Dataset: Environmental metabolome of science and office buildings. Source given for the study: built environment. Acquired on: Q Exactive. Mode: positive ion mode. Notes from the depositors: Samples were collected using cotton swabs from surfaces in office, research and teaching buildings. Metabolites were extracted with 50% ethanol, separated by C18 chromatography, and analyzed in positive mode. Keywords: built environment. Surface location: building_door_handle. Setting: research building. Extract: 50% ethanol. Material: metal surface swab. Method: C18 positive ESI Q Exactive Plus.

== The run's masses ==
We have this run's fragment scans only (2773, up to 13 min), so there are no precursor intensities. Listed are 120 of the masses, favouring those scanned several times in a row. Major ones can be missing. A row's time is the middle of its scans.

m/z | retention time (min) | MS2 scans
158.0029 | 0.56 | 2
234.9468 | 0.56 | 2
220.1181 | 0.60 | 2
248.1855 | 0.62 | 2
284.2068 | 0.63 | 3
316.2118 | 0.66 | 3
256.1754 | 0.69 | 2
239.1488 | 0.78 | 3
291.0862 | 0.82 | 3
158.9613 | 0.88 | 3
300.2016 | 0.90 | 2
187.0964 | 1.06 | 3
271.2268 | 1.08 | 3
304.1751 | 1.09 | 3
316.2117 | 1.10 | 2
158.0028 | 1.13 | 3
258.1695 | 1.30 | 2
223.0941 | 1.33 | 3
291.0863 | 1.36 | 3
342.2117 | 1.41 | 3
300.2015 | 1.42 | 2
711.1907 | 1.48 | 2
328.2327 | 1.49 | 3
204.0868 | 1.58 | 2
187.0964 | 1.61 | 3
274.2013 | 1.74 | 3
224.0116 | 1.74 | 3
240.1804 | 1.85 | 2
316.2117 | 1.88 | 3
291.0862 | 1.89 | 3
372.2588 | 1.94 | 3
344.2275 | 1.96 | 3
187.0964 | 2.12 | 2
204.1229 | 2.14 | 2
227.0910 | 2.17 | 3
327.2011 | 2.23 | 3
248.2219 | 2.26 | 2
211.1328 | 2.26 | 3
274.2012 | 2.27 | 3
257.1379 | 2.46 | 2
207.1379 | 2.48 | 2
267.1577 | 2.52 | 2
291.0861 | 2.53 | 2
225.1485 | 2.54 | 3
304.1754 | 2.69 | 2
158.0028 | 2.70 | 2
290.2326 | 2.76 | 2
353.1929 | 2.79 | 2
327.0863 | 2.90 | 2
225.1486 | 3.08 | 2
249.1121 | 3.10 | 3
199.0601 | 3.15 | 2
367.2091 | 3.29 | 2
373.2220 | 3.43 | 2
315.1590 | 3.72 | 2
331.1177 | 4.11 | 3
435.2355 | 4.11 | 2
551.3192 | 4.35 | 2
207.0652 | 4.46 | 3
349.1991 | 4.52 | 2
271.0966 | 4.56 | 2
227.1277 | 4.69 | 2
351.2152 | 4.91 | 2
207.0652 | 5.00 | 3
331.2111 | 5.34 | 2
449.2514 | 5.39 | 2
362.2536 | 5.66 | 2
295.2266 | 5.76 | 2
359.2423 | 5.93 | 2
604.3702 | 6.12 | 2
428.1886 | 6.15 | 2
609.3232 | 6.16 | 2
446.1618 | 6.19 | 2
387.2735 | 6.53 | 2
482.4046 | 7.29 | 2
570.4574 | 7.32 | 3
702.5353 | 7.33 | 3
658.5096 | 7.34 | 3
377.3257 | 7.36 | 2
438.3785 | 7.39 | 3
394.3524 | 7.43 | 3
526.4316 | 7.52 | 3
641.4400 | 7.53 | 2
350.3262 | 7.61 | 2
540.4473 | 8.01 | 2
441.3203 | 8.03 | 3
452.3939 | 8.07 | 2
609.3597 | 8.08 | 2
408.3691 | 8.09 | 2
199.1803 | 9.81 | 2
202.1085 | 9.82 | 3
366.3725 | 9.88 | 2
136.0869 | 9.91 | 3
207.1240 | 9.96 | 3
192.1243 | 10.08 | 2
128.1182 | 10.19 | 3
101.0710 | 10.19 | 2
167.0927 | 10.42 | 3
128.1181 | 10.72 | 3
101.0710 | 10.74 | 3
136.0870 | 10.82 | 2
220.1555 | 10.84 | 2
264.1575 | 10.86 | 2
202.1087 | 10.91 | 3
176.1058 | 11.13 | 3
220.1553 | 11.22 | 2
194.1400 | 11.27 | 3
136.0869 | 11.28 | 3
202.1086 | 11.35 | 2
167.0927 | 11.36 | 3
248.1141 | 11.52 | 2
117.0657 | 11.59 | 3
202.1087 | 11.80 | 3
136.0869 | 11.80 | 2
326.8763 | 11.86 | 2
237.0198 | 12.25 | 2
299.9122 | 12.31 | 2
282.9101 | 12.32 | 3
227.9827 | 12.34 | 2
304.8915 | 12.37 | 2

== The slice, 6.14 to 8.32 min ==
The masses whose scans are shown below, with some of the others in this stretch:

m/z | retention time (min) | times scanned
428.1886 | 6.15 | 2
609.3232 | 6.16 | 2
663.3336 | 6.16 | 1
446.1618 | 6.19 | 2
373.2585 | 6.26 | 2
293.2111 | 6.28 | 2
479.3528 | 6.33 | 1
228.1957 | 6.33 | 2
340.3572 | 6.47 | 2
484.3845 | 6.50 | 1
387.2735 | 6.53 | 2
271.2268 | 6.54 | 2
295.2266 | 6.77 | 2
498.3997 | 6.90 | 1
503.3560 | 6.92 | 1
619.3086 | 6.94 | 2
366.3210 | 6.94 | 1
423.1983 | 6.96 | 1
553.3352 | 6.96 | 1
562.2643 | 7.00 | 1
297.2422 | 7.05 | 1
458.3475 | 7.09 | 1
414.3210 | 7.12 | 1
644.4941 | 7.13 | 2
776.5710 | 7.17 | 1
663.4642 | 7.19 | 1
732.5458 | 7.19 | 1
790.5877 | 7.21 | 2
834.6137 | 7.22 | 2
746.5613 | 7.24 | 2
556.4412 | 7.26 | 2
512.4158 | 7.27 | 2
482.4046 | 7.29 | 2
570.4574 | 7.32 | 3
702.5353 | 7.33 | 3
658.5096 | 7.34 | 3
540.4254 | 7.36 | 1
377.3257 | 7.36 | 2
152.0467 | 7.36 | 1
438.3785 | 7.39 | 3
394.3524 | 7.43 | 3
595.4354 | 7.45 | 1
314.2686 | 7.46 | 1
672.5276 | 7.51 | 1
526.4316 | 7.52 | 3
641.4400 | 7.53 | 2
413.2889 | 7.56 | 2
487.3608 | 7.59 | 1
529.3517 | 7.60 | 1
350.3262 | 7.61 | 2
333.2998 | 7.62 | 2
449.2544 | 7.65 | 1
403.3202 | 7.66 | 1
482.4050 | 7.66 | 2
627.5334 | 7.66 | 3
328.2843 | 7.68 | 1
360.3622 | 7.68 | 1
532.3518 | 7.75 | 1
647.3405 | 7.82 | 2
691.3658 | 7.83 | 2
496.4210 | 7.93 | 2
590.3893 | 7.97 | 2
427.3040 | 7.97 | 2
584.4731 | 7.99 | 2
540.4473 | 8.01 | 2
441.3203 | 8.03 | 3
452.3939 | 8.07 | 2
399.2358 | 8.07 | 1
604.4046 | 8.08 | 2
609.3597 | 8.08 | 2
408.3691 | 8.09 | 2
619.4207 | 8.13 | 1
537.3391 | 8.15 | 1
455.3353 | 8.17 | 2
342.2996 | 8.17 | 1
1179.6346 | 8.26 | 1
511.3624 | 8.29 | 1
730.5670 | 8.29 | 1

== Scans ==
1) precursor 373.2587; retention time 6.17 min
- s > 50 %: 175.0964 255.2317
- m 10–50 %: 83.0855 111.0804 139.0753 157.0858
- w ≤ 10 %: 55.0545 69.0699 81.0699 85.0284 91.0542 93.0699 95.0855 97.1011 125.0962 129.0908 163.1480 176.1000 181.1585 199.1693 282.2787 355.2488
Ion C20H37O6+, likely [M+H]+ of C20H36O6; structure open.
Peak formulas, by exact mass: 55.0545: C4H7+; 69.0699: C5H9+; 81.0699: C6H9+; 83.0855: C6H11+; 85.0284: C4H5O2+; 91.0542: C7H7+; 95.0855: C7H11+; 111.0804: C7H11O+; 125.0962: C8H13O+; 129.0908: C7H13O2+; 139.0753: C8H11O2+; 157.0858: C8H13O3+; 163.1480: C12H19+; 175.0964: C8H15O4+; 181.1585: C12H21O+; 199.1693: C12H23O2+; 255.2317: C16H31O2+; 355.2488: C20H35O5+ (loss of H2O)
Ranked candidates for C20H36O6 [M+H]+: O=C(O)CCCCCCCCCCCOC(=O)CCCCCCC(=O)O (in silico) 0.09; CCCCCCCCCCC(OC(=O)CCCCCCC(=O)O)C(=O)O (in silico) 0.03; something else 0.88

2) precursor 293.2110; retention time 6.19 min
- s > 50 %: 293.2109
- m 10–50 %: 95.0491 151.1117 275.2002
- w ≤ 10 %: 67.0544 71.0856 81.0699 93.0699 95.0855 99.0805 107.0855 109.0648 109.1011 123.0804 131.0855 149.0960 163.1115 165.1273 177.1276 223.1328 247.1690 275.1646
The ion is C18H29O3+.
Peak formulas, by exact mass: 67.0544: C5H7+; 71.0856: C5H11+; 81.0699: C6H9+; 93.0699: C7H9+; 95.0491: C6H7O+; 95.0855: C7H11+; 99.0805: C6H11O+; 107.0855: C8H11+; 109.0648: C7H9O+; 109.1011: C8H13+; 123.0804: C8H11O+; 131.0855: C10H11+; 149.0960: C10H13O+; 151.1117: C10H15O+; 163.1115: C11H15O+; 165.1273: C11H17O+; 177.1276: C12H17O+; 223.1328: C13H19O3+ (loss of C5H10); 247.1690: C16H23O2+ (loss of C2H6O); 275.2002: C18H27O2+ (loss of H2O); 293.2109: precursor

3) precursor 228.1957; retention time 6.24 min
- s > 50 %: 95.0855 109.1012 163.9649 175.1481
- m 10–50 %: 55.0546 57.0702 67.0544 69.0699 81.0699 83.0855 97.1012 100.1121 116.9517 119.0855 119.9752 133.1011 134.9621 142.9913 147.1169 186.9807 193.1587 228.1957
The ion is C13H26NO2+.
Peak formulas, by exact mass: 55.0546: C4H7+; 57.0702: C4H9+; 67.0544: C5H7+; 69.0699: C5H9+; 81.0699: C6H9+; 83.0855: C6H11+; 95.0855: C7H11+; 97.1012: C7H13+; 100.1121: C6H14N+; 109.1012: C8H13+; 119.0855: C9H11+; 133.1011: C10H13+; 147.1169: C11H15+; 175.1481: C13H19+ (loss of 2 H2O + NH3); 193.1587: C13H21O+ (loss of H2O + NH3); 228.1957: precursor

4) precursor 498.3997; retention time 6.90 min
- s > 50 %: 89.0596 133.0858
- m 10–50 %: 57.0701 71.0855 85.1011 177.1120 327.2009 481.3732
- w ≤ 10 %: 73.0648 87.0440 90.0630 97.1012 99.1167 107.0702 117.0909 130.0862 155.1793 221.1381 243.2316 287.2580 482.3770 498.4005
[M+NH4]+ of C25H52O8; a weak lead is CCCCCCCCCCCOCCOCCOCCOCCOCCOCCOCCO or something close to it. Likely class: Organooxygen compounds.
Peak formulas, by exact mass: 57.0701: C4H9+; 71.0855: C5H11+; 73.0648: C4H9O+; 85.1011: C6H13+; 89.0596: C4H9O2+; 97.1012: C7H13+; 99.1167: C7H15+; 117.0909: C6H13O2+; 133.0858: C6H13O3+; 177.1120: C8H17O4+; 243.2316: C15H31O2+; 327.2009: C14H31O8+; 481.3732: C25H53O8+ (loss of NH3); 498.4005: precursor

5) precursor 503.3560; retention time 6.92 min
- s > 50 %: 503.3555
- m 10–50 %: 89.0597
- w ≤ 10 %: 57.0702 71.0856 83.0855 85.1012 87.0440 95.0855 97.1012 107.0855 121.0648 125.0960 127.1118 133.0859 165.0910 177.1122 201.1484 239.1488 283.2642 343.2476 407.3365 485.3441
Elutes with scan 4, and together they fit one molecule, C25H52O8, as [M+NH4]+ there and [M+Na]+ here. So this ion is probably C25H52NaO8+.
Peak formulas, by exact mass: 57.0702: C4H9+; 71.0856: C5H11+; 83.0855: C6H11+; 85.1012: C6H13+; 87.0440: C4H7O2+; 89.0597: C4H9O2+; 95.0855: C7H11+; 97.1012: C7H13+; 107.0855: C8H11+; 121.0648: C8H9O+; 125.0960: C8H13O+; 127.1118: C8H15O+; 133.0859: C6H13O3+; 165.0910: C10H13O2+; 177.1122: C8H17O4+; 201.1484: C11H21O3+; 239.1488: C10H23O6+; 407.3365: C22H47O6+ (loss of C3H5NaO2); 485.3441: C25H50NaO7+ (loss of H2O); 503.3555: precursor

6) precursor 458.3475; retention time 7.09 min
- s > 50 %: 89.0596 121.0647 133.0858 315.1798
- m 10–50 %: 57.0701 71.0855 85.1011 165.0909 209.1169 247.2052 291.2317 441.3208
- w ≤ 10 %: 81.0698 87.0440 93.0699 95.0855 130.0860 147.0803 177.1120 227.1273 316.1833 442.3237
The ion is C25H48NO6+. Likely class: Benzene and substituted derivatives.
Peak formulas, by exact mass: 57.0701: C4H9+; 71.0855: C5H11+; 81.0698: C6H9+; 85.1011: C6H13+; 87.0440: C4H7O2+; 93.0699: C7H9+; 95.0855: C7H11+; 121.0647: C8H9O+; 147.0803: C10H11O+; 165.0909: C10H13O2+; 209.1169: C12H17O3+; 227.1273: C12H19O4+; 247.2052: C17H27O+; 315.1798: C16H27O6+; 441.3208: C25H45O6+ (loss of NH3)

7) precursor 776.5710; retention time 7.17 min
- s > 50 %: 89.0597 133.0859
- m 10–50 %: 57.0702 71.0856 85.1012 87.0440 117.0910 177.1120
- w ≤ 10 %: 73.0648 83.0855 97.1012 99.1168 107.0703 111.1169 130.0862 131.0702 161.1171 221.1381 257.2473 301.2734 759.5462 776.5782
Ion C38H82NO14+, likely [M+NH4]+ of C38H78O14; structure open. Likely class: Organooxygen compounds.
Peak formulas, by exact mass: 57.0702: C4H9+; 71.0856: C5H11+; 73.0648: C4H9O+; 85.1012: C6H13+; 87.0440: C4H7O2+; 89.0597: C4H9O2+; 97.1012: C7H13+; 117.0910: C6H13O2+; 133.0859: C6H13O3+; 177.1120: C8H17O4+; 257.2473: C16H33O2+; 301.2734: C18H37O3+; 776.5782: precursor
Ranked candidates for C38H78O14 [M+NH4]+: CCCCCCCCCCCCOCCOCCOCCOCCOCCOCCOCCOCCOCCOCCOCCOCCOCCO 0.47; something else 0.53

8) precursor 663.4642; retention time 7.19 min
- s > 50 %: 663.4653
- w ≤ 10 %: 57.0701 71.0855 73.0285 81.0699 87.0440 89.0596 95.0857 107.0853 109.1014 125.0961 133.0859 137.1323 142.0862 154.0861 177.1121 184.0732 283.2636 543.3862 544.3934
Ion formula probably C33H68NaO11+. Another ion of the same compound would help confirm this.
Peak formulas, by exact mass: 57.0701: C4H9+; 71.0855: C5H11+; 73.0285: C3H5O2+; 81.0699: C6H9+; 87.0440: C4H7O2+; 89.0596: C4H9O2+; 95.0857: C7H11+; 107.0853: C8H11+; 109.1014: C8H13+; 125.0961: C8H13O+; 133.0859: C6H13O3+; 137.1323: C10H17+; 177.1121: C8H17O4+; 283.2636: C18H35O2+; 543.3862: C28H56NaO8+; 663.4653: precursor

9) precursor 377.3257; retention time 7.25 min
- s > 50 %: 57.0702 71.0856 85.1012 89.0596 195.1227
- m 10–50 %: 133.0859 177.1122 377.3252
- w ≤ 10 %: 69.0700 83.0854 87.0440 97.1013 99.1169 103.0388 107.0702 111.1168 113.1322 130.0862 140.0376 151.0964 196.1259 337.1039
The ion is C21H45O5+. Likely class: Organooxygen compounds.
Peak formulas, by exact mass: 57.0702: C4H9+; 69.0700: C5H9+; 71.0856: C5H11+; 85.1012: C6H13+; 99.1169: C7H15+; 107.0702: C4H11O3+; 151.0964: C6H15O4+; 195.1227: C8H19O5+; 377.3252: precursor

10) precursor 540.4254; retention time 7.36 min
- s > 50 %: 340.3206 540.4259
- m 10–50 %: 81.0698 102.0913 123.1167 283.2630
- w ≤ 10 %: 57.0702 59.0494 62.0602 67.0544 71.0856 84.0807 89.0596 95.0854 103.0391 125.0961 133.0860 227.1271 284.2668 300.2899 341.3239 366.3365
Ion C31H58NO6+, likely [M+H]+ of C31H57NO6; structure open. Likely class: Fatty Acyls.
Peak formulas, by exact mass: 57.0702: C4H9+; 71.0856: C5H11+; 81.0698: C6H9+; 84.0807: C5H10N+; 95.0854: C7H11+; 102.0913: C5H12NO+; 123.1167: C9H15+; 283.2630: C18H35O2+; 340.3206: C21H42NO2+; 366.3365: C23H44NO2+; 540.4259: precursor
Ranked candidates for C31H57NO6 [M+H]+: CCCCCCCCCCCCCCCC(=O)OCCN1C(C)(C)CC(OC(=O)CCC(=O)O)CC1(C)C (in silico) 0.23; something else 0.77

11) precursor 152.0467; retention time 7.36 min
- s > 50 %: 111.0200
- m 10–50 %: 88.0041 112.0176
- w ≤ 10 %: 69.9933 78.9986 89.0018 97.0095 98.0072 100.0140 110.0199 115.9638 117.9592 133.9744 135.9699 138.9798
Ion formula probably C6H11KNO+. Another ion of the same compound would help confirm this.
Peak formulas, by exact mass: 111.0200: C4H8KO+ (loss of C2H3N)

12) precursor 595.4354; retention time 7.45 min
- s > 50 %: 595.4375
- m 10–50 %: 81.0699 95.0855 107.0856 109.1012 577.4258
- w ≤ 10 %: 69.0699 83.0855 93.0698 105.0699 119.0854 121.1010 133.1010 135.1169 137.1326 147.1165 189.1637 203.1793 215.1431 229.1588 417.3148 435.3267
Formula only (level 4): ion C38H59O5+; adduct uncertain.
Peak formulas, by exact mass: 69.0699: C5H9+; 81.0699: C6H9+; 83.0855: C6H11+; 93.0698: C7H9+; 95.0855: C7H11+; 105.0699: C8H9+; 107.0856: C8H11+; 109.1012: C8H13+; 119.0854: C9H11+; 121.1010: C9H13+; 133.1010: C10H13+; 135.1169: C10H15+; 137.1326: C10H17+; 147.1165: C11H15+; 189.1637: C14H21+; 203.1793: C15H23+; 215.1431: C15H19O+; 229.1588: C16H21O+; 417.3148: C30H41O+; 435.3267: C30H43O2+; 577.4258: C38H57O4+ (loss of H2O); 595.4375: precursor

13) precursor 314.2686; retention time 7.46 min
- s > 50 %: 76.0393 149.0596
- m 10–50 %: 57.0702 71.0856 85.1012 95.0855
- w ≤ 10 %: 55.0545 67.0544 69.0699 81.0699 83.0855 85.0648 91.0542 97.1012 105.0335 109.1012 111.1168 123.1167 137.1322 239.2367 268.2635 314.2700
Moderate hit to N-palmitoylglycine, CCCCCCCCCCCCCCCC(=O)NCC(=O)O; C18H35NO3 as [M+H]+. The formula is firmer than the structure. Chain isomers are possible.
Peak formulas, by exact mass: 55.0545: C4H7+; 57.0702: C4H9+; 67.0544: C5H7+; 69.0699: C5H9+; 71.0856: C5H11+; 76.0393: C2H6NO2+; 81.0699: C6H9+; 83.0855: C6H11+; 85.0648: C5H9O+; 85.1012: C6H13+; 95.0855: C7H11+; 97.1012: C7H13+; 109.1012: C8H13+; 123.1167: C9H15+; 314.2700: precursor

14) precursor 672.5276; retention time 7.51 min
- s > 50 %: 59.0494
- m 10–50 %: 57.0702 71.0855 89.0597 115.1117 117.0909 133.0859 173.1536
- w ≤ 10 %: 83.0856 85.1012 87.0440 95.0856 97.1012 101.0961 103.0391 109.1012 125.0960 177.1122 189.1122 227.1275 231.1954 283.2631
Ion C34H74NO11+, likely [M+NH4]+ of C34H70O11; structure open.
Peak formulas, by exact mass: 57.0702: C4H9+; 59.0494: C3H7O+; 71.0855: C5H11+; 83.0856: C6H11+; 85.1012: C6H13+; 87.0440: C4H7O2+; 89.0597: C4H9O2+; 95.0856: C7H11+; 97.1012: C7H13+; 103.0391: C4H7O3+; 115.1117: C7H15O+; 117.0909: C6H13O2+; 125.0960: C8H13O+; 133.0859: C6H13O3+; 173.1536: C10H21O2+; 177.1122: C8H17O4+; 227.1275: C12H19O4+; 231.1954: C13H27O3+
Ranked candidates for C34H70O11 [M+NH4]+: CCCCOC(C)COC(C)COC(C)COC(C)COC(C)COC(C)COC(C)COC(C)COC(C)COC(C)CO 0.20; CCCCOCC(C)OCC(C)OCC(C)OCC(C)OCC(C)OCC(C)OCC(C)OCC(C)OCC(C)OCC(C)O (in silico) 0.18; something else 0.62

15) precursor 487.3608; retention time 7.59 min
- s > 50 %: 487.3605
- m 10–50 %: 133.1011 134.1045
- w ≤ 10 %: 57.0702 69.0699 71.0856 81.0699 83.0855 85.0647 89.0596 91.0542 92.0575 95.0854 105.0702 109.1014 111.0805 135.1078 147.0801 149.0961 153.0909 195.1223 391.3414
Ion C25H52NaO7+, likely [M+Na]+ of C25H52O7; structure open. Another ion of the same compound would help confirm this.
Peak formulas, by exact mass: 57.0702: C4H9+; 91.0542: C7H7+; 133.1011: C10H13+; 391.3414: C22H47O5+ (loss of C3H5NaO2); 487.3605: precursor

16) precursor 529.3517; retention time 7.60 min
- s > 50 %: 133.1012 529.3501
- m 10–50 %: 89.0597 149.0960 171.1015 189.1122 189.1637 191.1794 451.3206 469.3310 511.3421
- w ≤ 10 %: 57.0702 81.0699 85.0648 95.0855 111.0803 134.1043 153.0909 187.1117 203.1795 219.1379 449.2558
The ion is best explained as C32H49O6+.
Peak formulas, by exact mass: 57.0702: C4H9+; 81.0699: C6H9+; 85.0648: C5H9O+; 95.0855: C7H11+; 111.0803: C7H11O+; 133.1012: C10H13+; 149.0960: C10H13O+; 153.0909: C9H13O2+; 171.1015: C9H15O3+; 187.1117: C13H15O+; 189.1122: C9H17O4+; 189.1637: C14H21+; 191.1794: C14H23+; 203.1795: C15H23+; 219.1379: C14H19O2+; 451.3206: C30H43O3+ (loss of C2H6O3); 469.3310: C30H45O4+ (loss of C2H4O2); 511.3421: C32H47O5+ (loss of H2O); 529.3501: precursor

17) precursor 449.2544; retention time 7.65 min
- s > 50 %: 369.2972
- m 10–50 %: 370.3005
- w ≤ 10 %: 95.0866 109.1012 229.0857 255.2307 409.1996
Likely 2-[2-(2-tetradecoxyethoxy)ethoxy]ethyl hydrogen sulfate, CCCCCCCCCCCCCCOCCOCCOCCOS(=O)(=O)O or a close isomer (C20H42O7S, [M+Na]+). Likely class: Organic sulfuric acids and derivatives.
Peak formulas, by exact mass: 369.2972: C20H42NaO4+ (loss of SO3)

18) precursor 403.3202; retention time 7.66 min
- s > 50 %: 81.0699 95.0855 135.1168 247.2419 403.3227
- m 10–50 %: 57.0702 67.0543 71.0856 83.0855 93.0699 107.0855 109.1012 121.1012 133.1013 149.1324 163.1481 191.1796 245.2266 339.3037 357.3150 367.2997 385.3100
The ion is C26H43O3+.
Peak formulas, by exact mass: 57.0702: C4H9+; 67.0543: C5H7+; 71.0856: C5H11+; 81.0699: C6H9+; 83.0855: C6H11+; 93.0699: C7H9+; 95.0855: C7H11+; 107.0855: C8H11+; 109.1012: C8H13+; 121.1012: C9H13+; 133.1013: C10H13+; 135.1168: C10H15+; 149.1324: C11H17+; 163.1481: C12H19+; 191.1796: C14H23+; 245.2266: C18H29+; 247.2419: C18H31+; 339.3037: C25H39+ (loss of CH2O2 + H2O); 357.3150: C25H41O+ (loss of CH2O2); 367.2997: C26H39O+ (loss of 2 H2O); 385.3100: C26H41O2+ (loss of H2O); 403.3227: precursor

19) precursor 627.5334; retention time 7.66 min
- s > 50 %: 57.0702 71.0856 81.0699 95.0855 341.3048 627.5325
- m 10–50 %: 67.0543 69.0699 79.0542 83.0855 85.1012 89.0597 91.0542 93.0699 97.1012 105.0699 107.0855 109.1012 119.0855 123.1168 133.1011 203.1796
Ion formula probably C41H71O4+.
Peak formulas, by exact mass: 57.0702: C4H9+; 67.0543: C5H7+; 69.0699: C5H9+; 71.0856: C5H11+; 79.0542: C6H7+; 81.0699: C6H9+; 83.0855: C6H11+; 85.1012: C6H13+; 91.0542: C7H7+; 93.0699: C7H9+; 95.0855: C7H11+; 97.1012: C7H13+; 105.0699: C8H9+; 107.0855: C8H11+; 109.1012: C8H13+; 119.0855: C9H11+; 123.1168: C9H15+; 133.1011: C10H13+; 203.1796: C15H23+; 341.3048: C21H41O3+; 627.5325: precursor

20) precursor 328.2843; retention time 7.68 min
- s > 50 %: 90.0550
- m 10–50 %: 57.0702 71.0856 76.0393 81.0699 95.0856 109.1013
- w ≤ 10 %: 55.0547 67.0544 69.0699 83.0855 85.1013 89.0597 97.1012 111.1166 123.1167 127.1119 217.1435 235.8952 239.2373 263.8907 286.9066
Ion C19H38NO3+, likely [M+H]+ of C19H37NO3; structure open.
Peak formulas, by exact mass: 57.0702: C4H9+; 67.0544: C5H7+; 69.0699: C5H9+; 71.0856: C5H11+; 76.0393: C2H6NO2+; 81.0699: C6H9+; 83.0855: C6H11+; 85.1013: C6H13+; 90.0550: C3H8NO2+; 95.0856: C7H11+; 97.1012: C7H13+; 109.1013: C8H13+; 123.1167: C9H15+; 127.1119: C8H15O+

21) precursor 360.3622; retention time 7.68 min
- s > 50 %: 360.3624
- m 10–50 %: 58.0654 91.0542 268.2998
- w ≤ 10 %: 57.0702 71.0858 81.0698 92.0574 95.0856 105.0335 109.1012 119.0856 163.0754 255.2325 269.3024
The ion is C25H46N+. Likely class: Benzene and substituted derivatives.
Peak formulas, by exact mass: 58.0654: C3H8N+; 91.0542: C7H7+; 268.2998: C18H38N+ (loss of C7H8); 360.3624: precursor

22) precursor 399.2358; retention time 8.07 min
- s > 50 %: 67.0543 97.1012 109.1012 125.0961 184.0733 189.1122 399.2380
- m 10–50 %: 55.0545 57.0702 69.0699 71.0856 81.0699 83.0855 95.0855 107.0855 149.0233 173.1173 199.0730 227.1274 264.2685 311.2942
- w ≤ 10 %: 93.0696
By mass alone: 173.1173 C9H17O3+, 125.0961 C8H13O+, 109.1012 C8H13+, 107.0855 C8H11+, 97.1012 C7H13+, 95.0855 C7H11+, 93.0696 C7H9+, 83.0855 C6H11+, 81.0699 C6H9+, 71.0856 C5H11+, 69.0699 C5H9+, 67.0543 C5H7+, 57.0702 C4H9+, 55.0545 C4H7+.

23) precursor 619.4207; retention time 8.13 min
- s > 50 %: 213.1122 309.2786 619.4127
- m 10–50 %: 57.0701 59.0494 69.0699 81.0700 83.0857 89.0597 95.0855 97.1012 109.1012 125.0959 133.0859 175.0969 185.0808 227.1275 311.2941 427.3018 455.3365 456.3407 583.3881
Tentative formulas, best first: C36H59O8+ 0.83. If right, neutral C36H58O8, [M+H]+. If C36H59O8+: fragments: 455.3365 C26H47O6+, 311.2941 C20H39O2+, 309.2786 C20H37O2+, 227.1275 C12H19O4+, 213.1122 C11H17O4+, 185.0808 C9H13O4+, 175.0969 C8H15O4+, 125.0959 C8H13O+, 109.1012 C8H13+, 97.1012 C7H13+, 95.0855 C7H11+, 83.0857 C6H11+, 81.0700 C6H9+, 69.0699 C5H9+, 59.0494 C3H7O+, 57.0701 C4H9+.

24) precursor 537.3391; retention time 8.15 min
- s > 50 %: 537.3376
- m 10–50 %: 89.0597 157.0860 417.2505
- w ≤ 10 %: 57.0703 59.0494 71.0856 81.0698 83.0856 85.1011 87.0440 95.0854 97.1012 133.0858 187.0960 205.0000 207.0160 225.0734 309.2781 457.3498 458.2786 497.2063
Ion C28H50NaO8+, likely [M+Na]+ of C28H50O8; structure open. Another ion of the same compound would help confirm this.
Peak formulas, by exact mass: 57.0703: C4H9+; 59.0494: C3H7O+; 71.0856: C5H11+; 81.0698: C6H9+; 83.0856: C6H11+; 85.1011: C6H13+; 87.0440: C4H7O2+; 95.0854: C7H11+; 97.1012: C7H13+; 157.0860: C8H13O3+; 187.0960: C9H15O4+; 225.0734: C9H14NaO5+; 309.2781: C20H37O2+; 537.3376: precursor

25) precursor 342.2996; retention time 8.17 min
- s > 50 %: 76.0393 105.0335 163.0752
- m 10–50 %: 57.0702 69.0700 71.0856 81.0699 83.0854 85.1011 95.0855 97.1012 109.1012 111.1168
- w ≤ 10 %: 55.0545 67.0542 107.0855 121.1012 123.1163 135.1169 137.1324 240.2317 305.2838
The ion is C20H40NO3+.
Peak formulas, by exact mass: 55.0545: C4H7+; 57.0702: C4H9+; 67.0542: C5H7+; 69.0700: C5H9+; 71.0856: C5H11+; 76.0393: C2H6NO2+; 81.0699: C6H9+; 83.0854: C6H11+; 85.1011: C6H13+; 95.0855: C7H11+; 97.1012: C7H13+; 105.0335: C7H5O+; 107.0855: C8H11+; 109.1012: C8H13+; 111.1168: C8H15+; 121.1012: C9H13+; 123.1163: C9H15+; 135.1169: C10H15+; 137.1324: C10H17+; 240.2317: C15H30NO+
Ranked candidates for C20H39NO3 [M+H]+: N-octadecanoyl-glycine, CCCCCCCCCCCCCCCCCC(=O)NCC(=O)O 0.10; something else 0.90

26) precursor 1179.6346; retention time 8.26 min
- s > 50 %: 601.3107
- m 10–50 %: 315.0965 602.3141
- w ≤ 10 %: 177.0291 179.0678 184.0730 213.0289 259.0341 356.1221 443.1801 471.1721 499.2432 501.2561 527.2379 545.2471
The ion is C56H102NaO20P2+. Another ion of the same compound would help confirm this. Some main peaks are unassigned, so the spectrum may be mixed.

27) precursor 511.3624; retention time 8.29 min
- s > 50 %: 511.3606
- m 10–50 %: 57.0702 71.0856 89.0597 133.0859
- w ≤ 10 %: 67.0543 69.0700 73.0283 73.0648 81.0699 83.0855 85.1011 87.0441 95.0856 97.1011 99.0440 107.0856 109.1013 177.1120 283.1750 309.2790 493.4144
Tentative formulas, best first: C29H51O7+ 0.83. If right, neutral C29H50O7, [M+H]+. If C29H51O7+: peaks explained: 309.2790 C20H37O2+, 283.1750 C12H27O7+, 109.1013 C8H13+, 107.0856 C8H11+, 99.0440 C5H7O2+, 97.1011 C7H13+, 95.0856 C7H11+, 87.0441 C4H7O2+, 85.1011 C6H13+, 83.0855 C6H11+, 81.0699 C6H9+, 73.0648 C4H9O+, 73.0283 C3H5O2+, 71.0856 C5H11+, 69.0700 C5H9+, 67.0543 C5H7+, 57.0702 C4H9+.

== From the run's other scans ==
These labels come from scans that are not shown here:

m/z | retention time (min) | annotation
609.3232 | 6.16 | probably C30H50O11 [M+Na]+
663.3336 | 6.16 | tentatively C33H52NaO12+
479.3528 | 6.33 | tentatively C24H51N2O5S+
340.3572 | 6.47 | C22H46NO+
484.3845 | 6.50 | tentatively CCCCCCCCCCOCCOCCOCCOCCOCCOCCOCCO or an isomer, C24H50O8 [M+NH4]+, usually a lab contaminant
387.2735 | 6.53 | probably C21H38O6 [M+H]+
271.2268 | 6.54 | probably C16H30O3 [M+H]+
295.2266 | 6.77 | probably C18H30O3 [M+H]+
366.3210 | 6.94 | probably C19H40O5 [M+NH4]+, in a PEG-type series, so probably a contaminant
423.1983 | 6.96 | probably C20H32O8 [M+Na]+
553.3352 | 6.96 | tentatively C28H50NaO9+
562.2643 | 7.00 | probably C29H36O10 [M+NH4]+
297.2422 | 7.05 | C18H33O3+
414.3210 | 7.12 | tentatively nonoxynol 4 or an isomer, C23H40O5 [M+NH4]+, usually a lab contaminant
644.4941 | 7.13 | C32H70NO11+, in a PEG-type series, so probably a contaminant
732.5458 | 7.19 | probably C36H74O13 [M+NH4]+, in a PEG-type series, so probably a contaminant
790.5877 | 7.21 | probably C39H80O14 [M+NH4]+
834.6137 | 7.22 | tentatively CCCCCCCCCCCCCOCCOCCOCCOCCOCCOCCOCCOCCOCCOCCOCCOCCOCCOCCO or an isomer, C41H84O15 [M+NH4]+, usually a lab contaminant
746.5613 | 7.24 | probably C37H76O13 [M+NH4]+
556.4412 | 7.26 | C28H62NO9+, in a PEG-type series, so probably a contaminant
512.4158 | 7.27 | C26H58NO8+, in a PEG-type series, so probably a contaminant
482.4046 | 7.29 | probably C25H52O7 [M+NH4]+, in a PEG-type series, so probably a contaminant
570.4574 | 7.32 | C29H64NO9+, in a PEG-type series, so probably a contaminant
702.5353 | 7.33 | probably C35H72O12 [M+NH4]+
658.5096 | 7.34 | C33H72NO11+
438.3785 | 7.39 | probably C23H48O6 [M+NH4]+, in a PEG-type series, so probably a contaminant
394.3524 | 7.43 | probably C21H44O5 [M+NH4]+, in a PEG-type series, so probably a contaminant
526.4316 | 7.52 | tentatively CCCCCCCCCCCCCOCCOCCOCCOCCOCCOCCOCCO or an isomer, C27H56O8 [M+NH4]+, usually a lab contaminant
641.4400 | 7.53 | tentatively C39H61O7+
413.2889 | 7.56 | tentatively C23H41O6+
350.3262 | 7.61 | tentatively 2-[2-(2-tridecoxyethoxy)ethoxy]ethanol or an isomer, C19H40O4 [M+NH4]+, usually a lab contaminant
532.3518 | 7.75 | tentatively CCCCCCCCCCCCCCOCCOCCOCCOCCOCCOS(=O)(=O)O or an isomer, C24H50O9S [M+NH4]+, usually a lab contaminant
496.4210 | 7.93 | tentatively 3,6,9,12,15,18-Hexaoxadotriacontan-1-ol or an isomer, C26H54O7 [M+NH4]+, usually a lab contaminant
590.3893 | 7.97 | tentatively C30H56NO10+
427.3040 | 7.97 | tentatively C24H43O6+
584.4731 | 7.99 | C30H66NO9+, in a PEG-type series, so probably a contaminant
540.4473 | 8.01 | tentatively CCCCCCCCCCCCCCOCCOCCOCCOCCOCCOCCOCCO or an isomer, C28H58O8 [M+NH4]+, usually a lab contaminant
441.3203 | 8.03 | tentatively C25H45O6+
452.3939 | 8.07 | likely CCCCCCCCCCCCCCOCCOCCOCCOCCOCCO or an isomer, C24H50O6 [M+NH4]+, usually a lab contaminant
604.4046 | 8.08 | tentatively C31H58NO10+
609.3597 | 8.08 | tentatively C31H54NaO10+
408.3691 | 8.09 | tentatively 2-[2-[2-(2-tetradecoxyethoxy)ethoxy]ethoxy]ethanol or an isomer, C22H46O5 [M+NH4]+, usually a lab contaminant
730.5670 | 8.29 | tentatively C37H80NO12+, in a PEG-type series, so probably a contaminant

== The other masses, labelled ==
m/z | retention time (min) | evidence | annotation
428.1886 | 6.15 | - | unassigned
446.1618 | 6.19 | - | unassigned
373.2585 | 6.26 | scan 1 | probably C20H36O6 [M+H]+
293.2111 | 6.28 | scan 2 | C18H29O3+
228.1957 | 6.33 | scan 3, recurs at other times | C13H26NO2+ (perhaps background, or a peak's tail)
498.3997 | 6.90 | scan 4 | tentatively CCCCCCCCCCCOCCOCCOCCOCCOCCOCCOCCO or an isomer, C25H52O8 [M+NH4]+, usually a lab contaminant
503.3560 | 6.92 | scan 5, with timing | probably [M+Na]+ of the molecule that gives 498.3997 (tentatively CCCCCCCCCCCOCCOCCOCCOCCOCCOCCOCCO or an isomer), usually a lab contaminant
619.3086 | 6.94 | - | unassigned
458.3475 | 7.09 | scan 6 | C25H48NO6+, in a PEG-type series, so probably a contaminant
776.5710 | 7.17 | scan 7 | probably C38H78O14 [M+NH4]+, in a PEG-type series, so probably a contaminant
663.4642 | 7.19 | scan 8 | tentatively C33H68NaO11+
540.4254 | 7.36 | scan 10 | probably C31H57NO6 [M+H]+
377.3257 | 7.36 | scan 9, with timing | probably [M+H]+ of the molecule that gives 394.3524 (C21H44O5), in a PEG-type series, so probably a contaminant
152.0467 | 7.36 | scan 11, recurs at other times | tentatively C6H11KNO+ (perhaps background, or a peak's tail)
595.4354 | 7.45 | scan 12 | C38H59O5+
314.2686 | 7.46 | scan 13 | tentatively N-palmitoylglycine or an isomer, C18H35NO3 [M+H]+
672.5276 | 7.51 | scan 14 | probably C34H70O11 [M+NH4]+
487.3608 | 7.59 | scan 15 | probably C25H52O7 [M+Na]+
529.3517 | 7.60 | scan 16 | C32H49O6+
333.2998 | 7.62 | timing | probably [M+H]+ of the molecule that gives 350.3262 (tentatively 2-[2-(2-tridecoxyethoxy)ethoxy]ethanol or an isomer), usually a lab contaminant
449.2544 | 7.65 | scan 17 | likely 2-[2-(2-tetradecoxyethoxy)ethoxy]ethyl hydrogen sulfate or an isomer, C20H42O7S [M+Na]+, usually a lab contaminant
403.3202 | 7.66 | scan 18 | C26H43O3+
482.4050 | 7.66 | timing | probably [M+NH4]+ of the molecule that gives 487.3608 (C25H52O7)
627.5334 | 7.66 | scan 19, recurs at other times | tentatively C41H71O4+ (perhaps background, or a peak's tail)
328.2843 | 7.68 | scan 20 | probably C19H37NO3 [M+H]+
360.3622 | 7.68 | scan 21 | C25H46N+
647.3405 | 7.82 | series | probably an ethoxylated polymer, one of a series with steps of C2H4O
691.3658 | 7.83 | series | probably an ethoxylated polymer, one of a series with steps of C2H4O
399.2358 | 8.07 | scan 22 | unassigned
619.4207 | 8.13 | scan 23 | unassigned
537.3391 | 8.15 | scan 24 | probably C28H50O8 [M+Na]+
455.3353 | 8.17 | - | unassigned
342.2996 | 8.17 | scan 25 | C20H40NO3+
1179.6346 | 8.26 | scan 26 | probably C56H102NaO20P2+ (the spectrum may be mixed)
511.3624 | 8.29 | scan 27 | unassigned

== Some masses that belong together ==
- At 6.90 min, 2 masses probably come from one molecule, tentatively CCCCCCCCCCCOCCOCCOCCOCCOCCOCCOCCO or an isomer (C25H52O8), usually a lab contaminant: 498.3997 [M+NH4]+ and 503.3560 [M+Na]+.
- At 7.43 min, 2 masses probably come from one molecule, C21H44O5, in a PEG-type series, so probably a contaminant: 394.3524 [M+NH4]+ and 377.3257 [M+H]+.
- At 7.59 min, 2 masses probably come from one molecule, C25H52O7: 487.3608 [M+Na]+ and 482.4050 [M+NH4]+.
- At 7.61 min, 2 masses probably come from one molecule, tentatively 2-[2-(2-tridecoxyethoxy)ethoxy]ethanol or an isomer (C19H40O4), usually a lab contaminant: 350.3262 [M+NH4]+ and 333.2998 [M+H]+.